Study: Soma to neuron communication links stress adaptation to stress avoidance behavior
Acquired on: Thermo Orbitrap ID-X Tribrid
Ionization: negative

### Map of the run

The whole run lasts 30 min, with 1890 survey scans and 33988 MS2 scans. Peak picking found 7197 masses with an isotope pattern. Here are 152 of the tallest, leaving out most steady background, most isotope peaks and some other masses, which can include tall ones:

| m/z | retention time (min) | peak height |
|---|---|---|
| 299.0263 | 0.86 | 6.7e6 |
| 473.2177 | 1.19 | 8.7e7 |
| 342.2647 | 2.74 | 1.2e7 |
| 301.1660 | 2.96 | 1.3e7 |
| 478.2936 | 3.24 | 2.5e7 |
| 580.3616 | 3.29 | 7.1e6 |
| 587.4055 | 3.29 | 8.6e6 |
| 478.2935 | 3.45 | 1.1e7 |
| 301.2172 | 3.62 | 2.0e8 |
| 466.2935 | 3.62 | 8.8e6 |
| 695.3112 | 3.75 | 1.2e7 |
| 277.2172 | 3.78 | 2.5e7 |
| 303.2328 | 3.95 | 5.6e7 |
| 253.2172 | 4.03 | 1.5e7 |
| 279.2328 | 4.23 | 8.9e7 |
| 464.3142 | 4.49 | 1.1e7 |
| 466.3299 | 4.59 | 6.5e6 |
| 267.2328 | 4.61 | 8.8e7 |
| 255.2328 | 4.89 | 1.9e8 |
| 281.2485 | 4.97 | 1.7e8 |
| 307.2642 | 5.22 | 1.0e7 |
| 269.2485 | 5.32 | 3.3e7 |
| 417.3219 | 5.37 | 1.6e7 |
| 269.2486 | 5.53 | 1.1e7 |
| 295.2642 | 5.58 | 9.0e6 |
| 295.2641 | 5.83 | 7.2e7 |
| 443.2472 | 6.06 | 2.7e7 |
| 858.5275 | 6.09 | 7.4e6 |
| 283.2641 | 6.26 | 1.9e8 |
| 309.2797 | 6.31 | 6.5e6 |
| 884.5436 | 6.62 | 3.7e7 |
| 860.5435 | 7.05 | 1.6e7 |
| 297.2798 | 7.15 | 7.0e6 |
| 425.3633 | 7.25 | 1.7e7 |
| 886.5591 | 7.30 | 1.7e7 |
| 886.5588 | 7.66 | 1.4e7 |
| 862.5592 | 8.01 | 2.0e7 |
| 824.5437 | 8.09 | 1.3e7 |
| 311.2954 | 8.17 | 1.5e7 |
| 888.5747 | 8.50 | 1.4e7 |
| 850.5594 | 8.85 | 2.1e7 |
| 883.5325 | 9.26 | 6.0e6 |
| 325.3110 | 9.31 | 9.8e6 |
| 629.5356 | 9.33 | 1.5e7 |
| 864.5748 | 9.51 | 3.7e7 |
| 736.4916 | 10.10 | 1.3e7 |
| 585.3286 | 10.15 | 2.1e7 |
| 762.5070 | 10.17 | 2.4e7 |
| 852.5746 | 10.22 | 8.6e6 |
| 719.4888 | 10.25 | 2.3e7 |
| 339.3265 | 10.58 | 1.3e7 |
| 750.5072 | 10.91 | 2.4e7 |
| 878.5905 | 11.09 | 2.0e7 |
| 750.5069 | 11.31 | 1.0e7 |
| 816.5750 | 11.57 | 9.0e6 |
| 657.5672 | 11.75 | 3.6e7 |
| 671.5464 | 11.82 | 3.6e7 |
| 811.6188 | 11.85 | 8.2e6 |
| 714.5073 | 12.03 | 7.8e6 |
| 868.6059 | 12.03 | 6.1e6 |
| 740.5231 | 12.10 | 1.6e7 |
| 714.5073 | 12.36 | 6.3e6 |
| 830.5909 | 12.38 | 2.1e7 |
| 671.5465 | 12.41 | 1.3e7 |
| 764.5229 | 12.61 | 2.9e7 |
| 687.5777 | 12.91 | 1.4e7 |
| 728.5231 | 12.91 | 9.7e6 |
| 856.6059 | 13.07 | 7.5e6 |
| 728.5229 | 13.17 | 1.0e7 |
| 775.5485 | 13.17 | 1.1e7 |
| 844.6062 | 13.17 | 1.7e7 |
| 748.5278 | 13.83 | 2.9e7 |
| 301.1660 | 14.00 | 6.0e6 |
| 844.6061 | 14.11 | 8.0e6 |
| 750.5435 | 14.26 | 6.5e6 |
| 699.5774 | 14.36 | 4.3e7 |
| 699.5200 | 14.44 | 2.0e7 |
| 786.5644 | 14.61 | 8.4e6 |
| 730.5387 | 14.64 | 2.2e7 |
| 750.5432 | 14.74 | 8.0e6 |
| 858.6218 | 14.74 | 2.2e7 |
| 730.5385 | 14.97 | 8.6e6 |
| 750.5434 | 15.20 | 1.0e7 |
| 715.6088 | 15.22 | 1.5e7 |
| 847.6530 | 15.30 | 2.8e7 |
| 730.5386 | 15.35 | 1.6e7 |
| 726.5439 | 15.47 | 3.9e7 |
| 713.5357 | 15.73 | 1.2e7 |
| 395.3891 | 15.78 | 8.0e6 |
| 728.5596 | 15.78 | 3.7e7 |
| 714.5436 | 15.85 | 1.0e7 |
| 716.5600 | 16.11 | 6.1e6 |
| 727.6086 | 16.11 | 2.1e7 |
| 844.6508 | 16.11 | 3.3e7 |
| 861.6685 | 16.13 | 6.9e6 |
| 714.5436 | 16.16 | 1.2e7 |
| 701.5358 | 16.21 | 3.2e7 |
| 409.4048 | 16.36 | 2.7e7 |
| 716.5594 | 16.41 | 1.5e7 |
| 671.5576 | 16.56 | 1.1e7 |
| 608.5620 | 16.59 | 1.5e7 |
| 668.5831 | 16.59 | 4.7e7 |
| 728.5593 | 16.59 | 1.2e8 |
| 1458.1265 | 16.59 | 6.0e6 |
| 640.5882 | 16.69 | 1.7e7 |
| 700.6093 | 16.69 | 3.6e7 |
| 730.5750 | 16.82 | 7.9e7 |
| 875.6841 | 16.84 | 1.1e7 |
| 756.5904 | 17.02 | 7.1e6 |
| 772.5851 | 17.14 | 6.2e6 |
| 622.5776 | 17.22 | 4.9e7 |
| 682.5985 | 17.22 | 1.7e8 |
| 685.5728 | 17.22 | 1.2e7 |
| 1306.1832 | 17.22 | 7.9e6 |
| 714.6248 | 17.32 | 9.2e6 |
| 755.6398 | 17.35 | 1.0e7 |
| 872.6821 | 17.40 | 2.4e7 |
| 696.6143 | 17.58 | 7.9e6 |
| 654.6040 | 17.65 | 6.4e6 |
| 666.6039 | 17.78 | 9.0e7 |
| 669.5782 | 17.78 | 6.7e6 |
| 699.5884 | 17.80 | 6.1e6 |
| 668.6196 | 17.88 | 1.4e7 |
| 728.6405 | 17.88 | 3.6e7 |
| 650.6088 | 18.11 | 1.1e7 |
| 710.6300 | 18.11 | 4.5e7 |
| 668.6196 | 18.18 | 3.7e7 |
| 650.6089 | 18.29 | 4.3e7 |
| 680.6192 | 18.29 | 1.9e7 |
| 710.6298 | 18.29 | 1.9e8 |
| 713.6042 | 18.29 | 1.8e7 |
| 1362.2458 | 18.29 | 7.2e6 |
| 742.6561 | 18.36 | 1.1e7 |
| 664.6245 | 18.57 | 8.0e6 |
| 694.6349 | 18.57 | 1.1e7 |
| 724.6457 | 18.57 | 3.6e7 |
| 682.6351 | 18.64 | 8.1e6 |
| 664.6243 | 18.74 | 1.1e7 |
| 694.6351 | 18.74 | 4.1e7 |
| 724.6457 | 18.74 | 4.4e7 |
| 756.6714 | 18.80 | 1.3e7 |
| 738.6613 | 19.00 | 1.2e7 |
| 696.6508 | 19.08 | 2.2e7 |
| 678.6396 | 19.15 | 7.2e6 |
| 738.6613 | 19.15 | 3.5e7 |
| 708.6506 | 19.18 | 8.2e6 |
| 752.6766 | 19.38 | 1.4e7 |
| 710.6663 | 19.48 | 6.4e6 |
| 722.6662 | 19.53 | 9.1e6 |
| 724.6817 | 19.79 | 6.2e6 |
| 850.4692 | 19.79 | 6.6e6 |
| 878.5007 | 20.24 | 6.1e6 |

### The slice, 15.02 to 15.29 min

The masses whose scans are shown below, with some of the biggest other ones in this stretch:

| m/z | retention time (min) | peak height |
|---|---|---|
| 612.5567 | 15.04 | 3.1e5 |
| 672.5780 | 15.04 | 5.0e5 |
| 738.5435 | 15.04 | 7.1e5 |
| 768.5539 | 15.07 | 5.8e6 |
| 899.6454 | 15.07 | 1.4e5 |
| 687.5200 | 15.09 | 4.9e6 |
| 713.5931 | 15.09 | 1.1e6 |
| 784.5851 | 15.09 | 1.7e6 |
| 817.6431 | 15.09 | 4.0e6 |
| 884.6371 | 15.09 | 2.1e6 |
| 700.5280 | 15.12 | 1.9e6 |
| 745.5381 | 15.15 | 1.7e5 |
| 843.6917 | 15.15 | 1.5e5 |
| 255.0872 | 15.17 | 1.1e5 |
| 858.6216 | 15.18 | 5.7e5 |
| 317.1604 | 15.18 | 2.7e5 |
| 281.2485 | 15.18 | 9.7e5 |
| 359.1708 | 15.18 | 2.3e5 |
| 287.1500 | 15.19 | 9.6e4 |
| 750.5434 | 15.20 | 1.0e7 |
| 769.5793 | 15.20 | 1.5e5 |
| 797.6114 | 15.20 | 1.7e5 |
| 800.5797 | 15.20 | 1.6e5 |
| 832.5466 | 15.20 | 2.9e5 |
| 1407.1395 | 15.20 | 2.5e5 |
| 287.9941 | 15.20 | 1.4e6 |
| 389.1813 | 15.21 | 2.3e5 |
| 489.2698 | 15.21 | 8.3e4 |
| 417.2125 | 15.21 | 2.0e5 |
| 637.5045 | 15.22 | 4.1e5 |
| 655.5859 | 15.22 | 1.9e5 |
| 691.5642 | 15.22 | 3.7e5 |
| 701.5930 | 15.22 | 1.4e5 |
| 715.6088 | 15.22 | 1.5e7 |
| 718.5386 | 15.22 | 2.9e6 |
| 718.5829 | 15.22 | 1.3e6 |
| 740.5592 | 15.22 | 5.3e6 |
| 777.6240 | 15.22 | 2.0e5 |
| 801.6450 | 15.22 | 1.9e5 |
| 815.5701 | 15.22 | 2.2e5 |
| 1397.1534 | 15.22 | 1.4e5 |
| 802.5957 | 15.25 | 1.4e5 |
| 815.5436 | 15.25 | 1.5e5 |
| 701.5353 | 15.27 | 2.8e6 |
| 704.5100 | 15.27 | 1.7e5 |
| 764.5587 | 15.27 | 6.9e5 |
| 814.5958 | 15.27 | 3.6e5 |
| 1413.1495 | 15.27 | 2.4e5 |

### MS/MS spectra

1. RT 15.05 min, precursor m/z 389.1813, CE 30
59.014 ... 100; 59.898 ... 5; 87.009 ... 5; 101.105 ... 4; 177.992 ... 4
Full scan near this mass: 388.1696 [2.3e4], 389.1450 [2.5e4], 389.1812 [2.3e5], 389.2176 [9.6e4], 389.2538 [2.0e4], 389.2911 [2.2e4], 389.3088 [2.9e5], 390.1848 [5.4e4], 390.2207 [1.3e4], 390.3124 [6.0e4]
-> Ion formula C18H29O9-; adduct and structure open.

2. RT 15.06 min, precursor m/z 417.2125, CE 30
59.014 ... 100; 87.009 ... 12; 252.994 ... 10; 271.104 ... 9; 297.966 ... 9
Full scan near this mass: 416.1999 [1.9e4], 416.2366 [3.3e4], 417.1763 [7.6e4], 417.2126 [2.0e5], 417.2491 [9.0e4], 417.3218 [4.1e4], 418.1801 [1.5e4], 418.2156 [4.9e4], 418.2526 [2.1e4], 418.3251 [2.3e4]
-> Ion formula C20H33O9-; adduct and structure open.

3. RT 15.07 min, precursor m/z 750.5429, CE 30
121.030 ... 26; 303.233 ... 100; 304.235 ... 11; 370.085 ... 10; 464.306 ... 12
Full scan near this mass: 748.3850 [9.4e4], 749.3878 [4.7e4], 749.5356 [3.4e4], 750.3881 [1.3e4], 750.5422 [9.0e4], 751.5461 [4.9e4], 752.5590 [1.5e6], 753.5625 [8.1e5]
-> C43H77NO7P-; most likely C43H78NO7P as [M-H]-. No structure assigned. Likely class: Glycerophospholipids.

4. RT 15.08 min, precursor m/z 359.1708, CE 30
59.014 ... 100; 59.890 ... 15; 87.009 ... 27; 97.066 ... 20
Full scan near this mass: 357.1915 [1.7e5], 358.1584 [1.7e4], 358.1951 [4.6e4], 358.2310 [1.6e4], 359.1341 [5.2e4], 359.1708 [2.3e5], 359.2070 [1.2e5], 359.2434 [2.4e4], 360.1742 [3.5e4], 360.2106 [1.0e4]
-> Ion formula C17H27O8-; adduct and structure open.

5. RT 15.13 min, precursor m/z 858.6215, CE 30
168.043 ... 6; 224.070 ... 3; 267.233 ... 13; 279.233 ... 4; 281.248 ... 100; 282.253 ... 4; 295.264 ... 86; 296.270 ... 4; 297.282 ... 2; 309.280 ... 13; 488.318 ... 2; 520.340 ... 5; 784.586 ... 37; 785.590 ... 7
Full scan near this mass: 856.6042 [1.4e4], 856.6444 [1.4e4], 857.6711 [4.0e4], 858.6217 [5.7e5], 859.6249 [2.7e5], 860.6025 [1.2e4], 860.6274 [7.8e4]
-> Lipid: PC 18:1_19:1 (C45H86NO8P, [M+CH3COO]-).

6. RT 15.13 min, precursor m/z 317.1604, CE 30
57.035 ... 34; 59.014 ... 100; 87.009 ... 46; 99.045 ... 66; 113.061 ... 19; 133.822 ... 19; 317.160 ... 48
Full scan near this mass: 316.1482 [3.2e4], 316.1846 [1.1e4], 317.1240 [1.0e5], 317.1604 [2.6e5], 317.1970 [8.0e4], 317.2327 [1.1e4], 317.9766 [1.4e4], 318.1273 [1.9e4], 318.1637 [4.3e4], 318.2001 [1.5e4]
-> Ion formula C15H25O7-; adduct and structure open.

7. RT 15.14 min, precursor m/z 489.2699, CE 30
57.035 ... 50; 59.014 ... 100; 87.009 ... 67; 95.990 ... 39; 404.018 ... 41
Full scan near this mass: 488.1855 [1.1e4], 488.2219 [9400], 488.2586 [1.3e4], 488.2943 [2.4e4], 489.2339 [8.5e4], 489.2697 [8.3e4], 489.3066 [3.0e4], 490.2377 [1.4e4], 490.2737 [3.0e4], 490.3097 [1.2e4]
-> Best ion formula, uncertain: C24H41O10-. This ion alone may not settle the call. The spectrum may be mixed.

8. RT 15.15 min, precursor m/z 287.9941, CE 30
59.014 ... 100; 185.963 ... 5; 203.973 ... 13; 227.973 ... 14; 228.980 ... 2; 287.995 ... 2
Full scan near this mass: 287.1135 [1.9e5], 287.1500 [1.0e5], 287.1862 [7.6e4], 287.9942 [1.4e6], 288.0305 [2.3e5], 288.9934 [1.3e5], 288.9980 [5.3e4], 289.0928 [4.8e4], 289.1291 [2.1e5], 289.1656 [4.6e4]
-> Neutral losses: C2H4O2 to 227.973. Ranked ion formulas (unconfirmed): C8H8N3O5P2-, score 0.64; C6H11NO8PS-, score 0.16. Top candidate: [M-H]- of C8H9N3O5P2. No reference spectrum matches.

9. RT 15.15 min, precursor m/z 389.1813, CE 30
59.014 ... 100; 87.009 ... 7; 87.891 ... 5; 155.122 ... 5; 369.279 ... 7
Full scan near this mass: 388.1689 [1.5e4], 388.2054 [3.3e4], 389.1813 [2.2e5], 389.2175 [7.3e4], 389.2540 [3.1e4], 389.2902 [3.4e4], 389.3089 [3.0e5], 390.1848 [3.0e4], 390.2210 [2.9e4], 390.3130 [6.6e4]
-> Best ion formula, uncertain: C18H29O9-. The spectrum may be mixed.

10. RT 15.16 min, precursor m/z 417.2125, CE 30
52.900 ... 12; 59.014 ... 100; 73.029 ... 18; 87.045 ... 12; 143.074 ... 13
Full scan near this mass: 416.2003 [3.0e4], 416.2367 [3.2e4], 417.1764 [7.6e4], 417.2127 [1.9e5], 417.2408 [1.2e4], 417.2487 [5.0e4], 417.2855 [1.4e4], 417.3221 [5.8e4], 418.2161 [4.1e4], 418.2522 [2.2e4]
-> Ion formula C20H33O9-; adduct and structure open.

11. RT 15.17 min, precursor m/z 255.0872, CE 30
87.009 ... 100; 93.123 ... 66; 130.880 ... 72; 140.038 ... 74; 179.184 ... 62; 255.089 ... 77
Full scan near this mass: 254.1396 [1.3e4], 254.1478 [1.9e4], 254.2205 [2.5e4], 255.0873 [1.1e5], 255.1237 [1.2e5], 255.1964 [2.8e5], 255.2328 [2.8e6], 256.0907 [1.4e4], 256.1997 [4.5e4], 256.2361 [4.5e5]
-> Best ion formula, uncertain: C12H15O6-. The spectrum may be mixed.

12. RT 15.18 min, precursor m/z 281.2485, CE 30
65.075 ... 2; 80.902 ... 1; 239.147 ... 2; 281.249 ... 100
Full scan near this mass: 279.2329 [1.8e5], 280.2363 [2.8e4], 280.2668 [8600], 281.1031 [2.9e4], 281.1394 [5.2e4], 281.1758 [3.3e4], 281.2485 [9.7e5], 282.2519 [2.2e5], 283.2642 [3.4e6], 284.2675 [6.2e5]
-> Best ion formula, uncertain: C18H33O2-. May be an in-source fragment.

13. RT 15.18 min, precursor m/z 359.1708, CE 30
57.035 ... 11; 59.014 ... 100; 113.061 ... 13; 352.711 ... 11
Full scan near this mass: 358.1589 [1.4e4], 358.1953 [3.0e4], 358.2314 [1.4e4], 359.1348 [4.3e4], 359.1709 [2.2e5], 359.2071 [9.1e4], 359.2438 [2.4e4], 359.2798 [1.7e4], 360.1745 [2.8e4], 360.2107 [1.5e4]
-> Ion formula C17H27O8-; adduct and structure open. May be an in-source fragment.

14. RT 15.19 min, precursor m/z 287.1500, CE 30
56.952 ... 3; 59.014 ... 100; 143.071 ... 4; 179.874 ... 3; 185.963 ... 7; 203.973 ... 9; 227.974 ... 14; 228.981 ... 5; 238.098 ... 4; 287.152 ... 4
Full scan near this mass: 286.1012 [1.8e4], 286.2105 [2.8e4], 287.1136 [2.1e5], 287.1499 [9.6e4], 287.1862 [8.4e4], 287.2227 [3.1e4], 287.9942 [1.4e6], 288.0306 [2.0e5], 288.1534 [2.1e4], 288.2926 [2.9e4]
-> Best ion formula, uncertain: C14H23O6-. The spectrum may be mixed.

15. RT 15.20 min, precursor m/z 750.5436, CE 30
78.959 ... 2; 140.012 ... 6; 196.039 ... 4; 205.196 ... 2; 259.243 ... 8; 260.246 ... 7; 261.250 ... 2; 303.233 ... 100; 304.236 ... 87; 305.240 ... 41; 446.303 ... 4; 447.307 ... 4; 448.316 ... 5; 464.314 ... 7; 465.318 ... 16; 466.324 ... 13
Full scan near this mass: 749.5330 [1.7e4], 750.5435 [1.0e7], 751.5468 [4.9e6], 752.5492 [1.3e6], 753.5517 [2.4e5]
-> C43H77NO7P-; most likely C43H78NO7P as [M-H]-. No structure assigned. Likely class: Glycerophospholipids.

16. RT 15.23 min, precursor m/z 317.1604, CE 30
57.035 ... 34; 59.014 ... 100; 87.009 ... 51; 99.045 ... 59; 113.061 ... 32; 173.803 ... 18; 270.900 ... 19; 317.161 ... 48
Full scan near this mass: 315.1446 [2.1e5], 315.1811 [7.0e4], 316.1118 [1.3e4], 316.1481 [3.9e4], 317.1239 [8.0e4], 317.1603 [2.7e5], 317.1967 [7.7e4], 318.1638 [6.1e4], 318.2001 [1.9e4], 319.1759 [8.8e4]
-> Ion formula C15H25O7-; adduct and structure open.

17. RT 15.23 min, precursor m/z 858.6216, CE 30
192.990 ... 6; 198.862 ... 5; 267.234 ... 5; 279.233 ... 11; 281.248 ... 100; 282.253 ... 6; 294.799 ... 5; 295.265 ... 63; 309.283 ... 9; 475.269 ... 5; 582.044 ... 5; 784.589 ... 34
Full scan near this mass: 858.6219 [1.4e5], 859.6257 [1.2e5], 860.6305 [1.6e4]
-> phosphatidylcholine; PC 18:1_19:1; C45H86NO8P; [M+CH3COO]-.

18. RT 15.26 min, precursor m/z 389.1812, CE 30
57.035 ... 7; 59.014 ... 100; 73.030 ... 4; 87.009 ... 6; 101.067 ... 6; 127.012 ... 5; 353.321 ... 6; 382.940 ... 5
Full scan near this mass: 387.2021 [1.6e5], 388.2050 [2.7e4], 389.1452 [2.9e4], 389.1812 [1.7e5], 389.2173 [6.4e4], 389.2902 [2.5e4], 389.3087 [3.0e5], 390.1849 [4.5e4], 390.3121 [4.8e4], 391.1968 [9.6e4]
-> Ion formula C18H29O9-; adduct and structure open.

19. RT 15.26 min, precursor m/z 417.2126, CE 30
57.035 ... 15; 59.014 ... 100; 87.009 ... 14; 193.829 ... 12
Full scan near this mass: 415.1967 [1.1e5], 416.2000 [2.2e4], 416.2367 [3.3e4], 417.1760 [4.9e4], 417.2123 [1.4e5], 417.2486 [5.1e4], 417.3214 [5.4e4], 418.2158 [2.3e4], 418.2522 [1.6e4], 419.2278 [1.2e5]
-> Ion formula C20H33O9-; adduct and structure open.

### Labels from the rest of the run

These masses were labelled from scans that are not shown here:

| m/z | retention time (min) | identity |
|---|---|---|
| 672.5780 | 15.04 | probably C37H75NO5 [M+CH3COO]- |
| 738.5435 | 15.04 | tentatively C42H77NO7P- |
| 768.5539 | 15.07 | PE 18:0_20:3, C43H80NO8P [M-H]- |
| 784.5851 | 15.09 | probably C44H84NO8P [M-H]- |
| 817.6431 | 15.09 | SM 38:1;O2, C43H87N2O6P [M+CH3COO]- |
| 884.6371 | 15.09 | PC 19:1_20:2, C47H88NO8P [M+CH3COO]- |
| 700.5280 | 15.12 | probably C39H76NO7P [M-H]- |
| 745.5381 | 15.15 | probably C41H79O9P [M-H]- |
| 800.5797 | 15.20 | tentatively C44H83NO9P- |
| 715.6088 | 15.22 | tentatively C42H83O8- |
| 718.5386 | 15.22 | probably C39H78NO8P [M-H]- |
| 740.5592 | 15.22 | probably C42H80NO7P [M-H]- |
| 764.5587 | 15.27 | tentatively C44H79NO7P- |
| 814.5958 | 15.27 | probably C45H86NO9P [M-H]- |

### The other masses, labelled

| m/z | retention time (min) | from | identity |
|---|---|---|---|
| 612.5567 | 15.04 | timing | probably [M-H]- of the molecule that gives 672.5780 (C37H75NO5) |
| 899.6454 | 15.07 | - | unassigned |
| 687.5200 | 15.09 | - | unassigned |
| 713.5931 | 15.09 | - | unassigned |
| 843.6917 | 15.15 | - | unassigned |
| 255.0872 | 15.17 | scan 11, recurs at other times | tentatively C12H15O6- (the spectrum may be mixed) (perhaps background, or a peak's tail) |
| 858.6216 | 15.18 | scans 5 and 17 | PC 18:1_19:1, C45H86NO8P [M+CH3COO]- |
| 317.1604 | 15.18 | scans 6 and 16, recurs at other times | C15H25O7- (perhaps background, or a peak's tail) |
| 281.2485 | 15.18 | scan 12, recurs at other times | tentatively C18H33O2- (perhaps background, or a peak's tail) |
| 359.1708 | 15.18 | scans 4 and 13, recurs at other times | C17H27O8- (perhaps background, or a peak's tail) |
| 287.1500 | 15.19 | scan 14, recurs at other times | tentatively C14H23O6- (the spectrum may be mixed) (perhaps background, or a peak's tail) |
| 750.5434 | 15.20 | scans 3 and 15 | probably C43H78NO7P [M-H]- |
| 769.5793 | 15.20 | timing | probably [M+CF3COO]- of the molecule that gives 715.6088 (tentatively C40H80O6) |
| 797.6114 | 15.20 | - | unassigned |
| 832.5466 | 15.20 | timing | probably [M-H+CH3COONa]- of the molecule that gives 750.5434 (C43H78NO7P) |
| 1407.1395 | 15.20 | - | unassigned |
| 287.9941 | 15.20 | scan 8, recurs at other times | unassigned (perhaps background, or a peak's tail) |
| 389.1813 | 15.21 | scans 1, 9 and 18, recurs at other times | C18H29O9- (perhaps background, or a peak's tail) |
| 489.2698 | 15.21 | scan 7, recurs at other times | tentatively C24H41O10- (the spectrum may be mixed) (perhaps background, or a peak's tail) |
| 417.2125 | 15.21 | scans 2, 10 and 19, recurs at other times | C20H33O9- (perhaps background, or a peak's tail) |
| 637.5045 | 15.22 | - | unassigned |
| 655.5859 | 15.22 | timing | probably [M-H]- of the molecule that gives 715.6088 (tentatively C40H80O6) |
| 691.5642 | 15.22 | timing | probably [M+Cl]- of the molecule that gives 715.6088 (tentatively C40H80O6) |
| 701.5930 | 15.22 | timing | probably [M+HCOO]- of the molecule that gives 715.6088 (tentatively C40H80O6) |
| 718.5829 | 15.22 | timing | probably [M+NO3]- of the molecule that gives 715.6088 (tentatively C40H80O6) |
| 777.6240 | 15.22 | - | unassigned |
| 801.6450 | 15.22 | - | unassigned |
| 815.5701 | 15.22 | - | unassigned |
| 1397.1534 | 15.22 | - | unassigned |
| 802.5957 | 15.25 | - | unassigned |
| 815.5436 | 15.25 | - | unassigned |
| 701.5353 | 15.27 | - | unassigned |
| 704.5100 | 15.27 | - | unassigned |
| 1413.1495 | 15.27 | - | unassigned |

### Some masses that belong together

- At 15.04 min, 2 masses probably come from one molecule, C37H75NO5: 672.5780 [M+CH3COO]- and 612.5567 [M-H]-.
- At 15.20 min, 2 masses probably come from one molecule, C43H78NO7P: 750.5434 [M-H]- and 832.5466 [M-H+CH3COONa]-.
- At 15.22 min, 6 masses probably come from one molecule, C40H80O6: 715.6088 [M+CH3COO]-, 655.5859 [M-H]-, 701.5930 [M+HCOO]-, 691.5642 [M+Cl]-, 718.5829 [M+NO3]- and 769.5793 [M+CF3COO]-.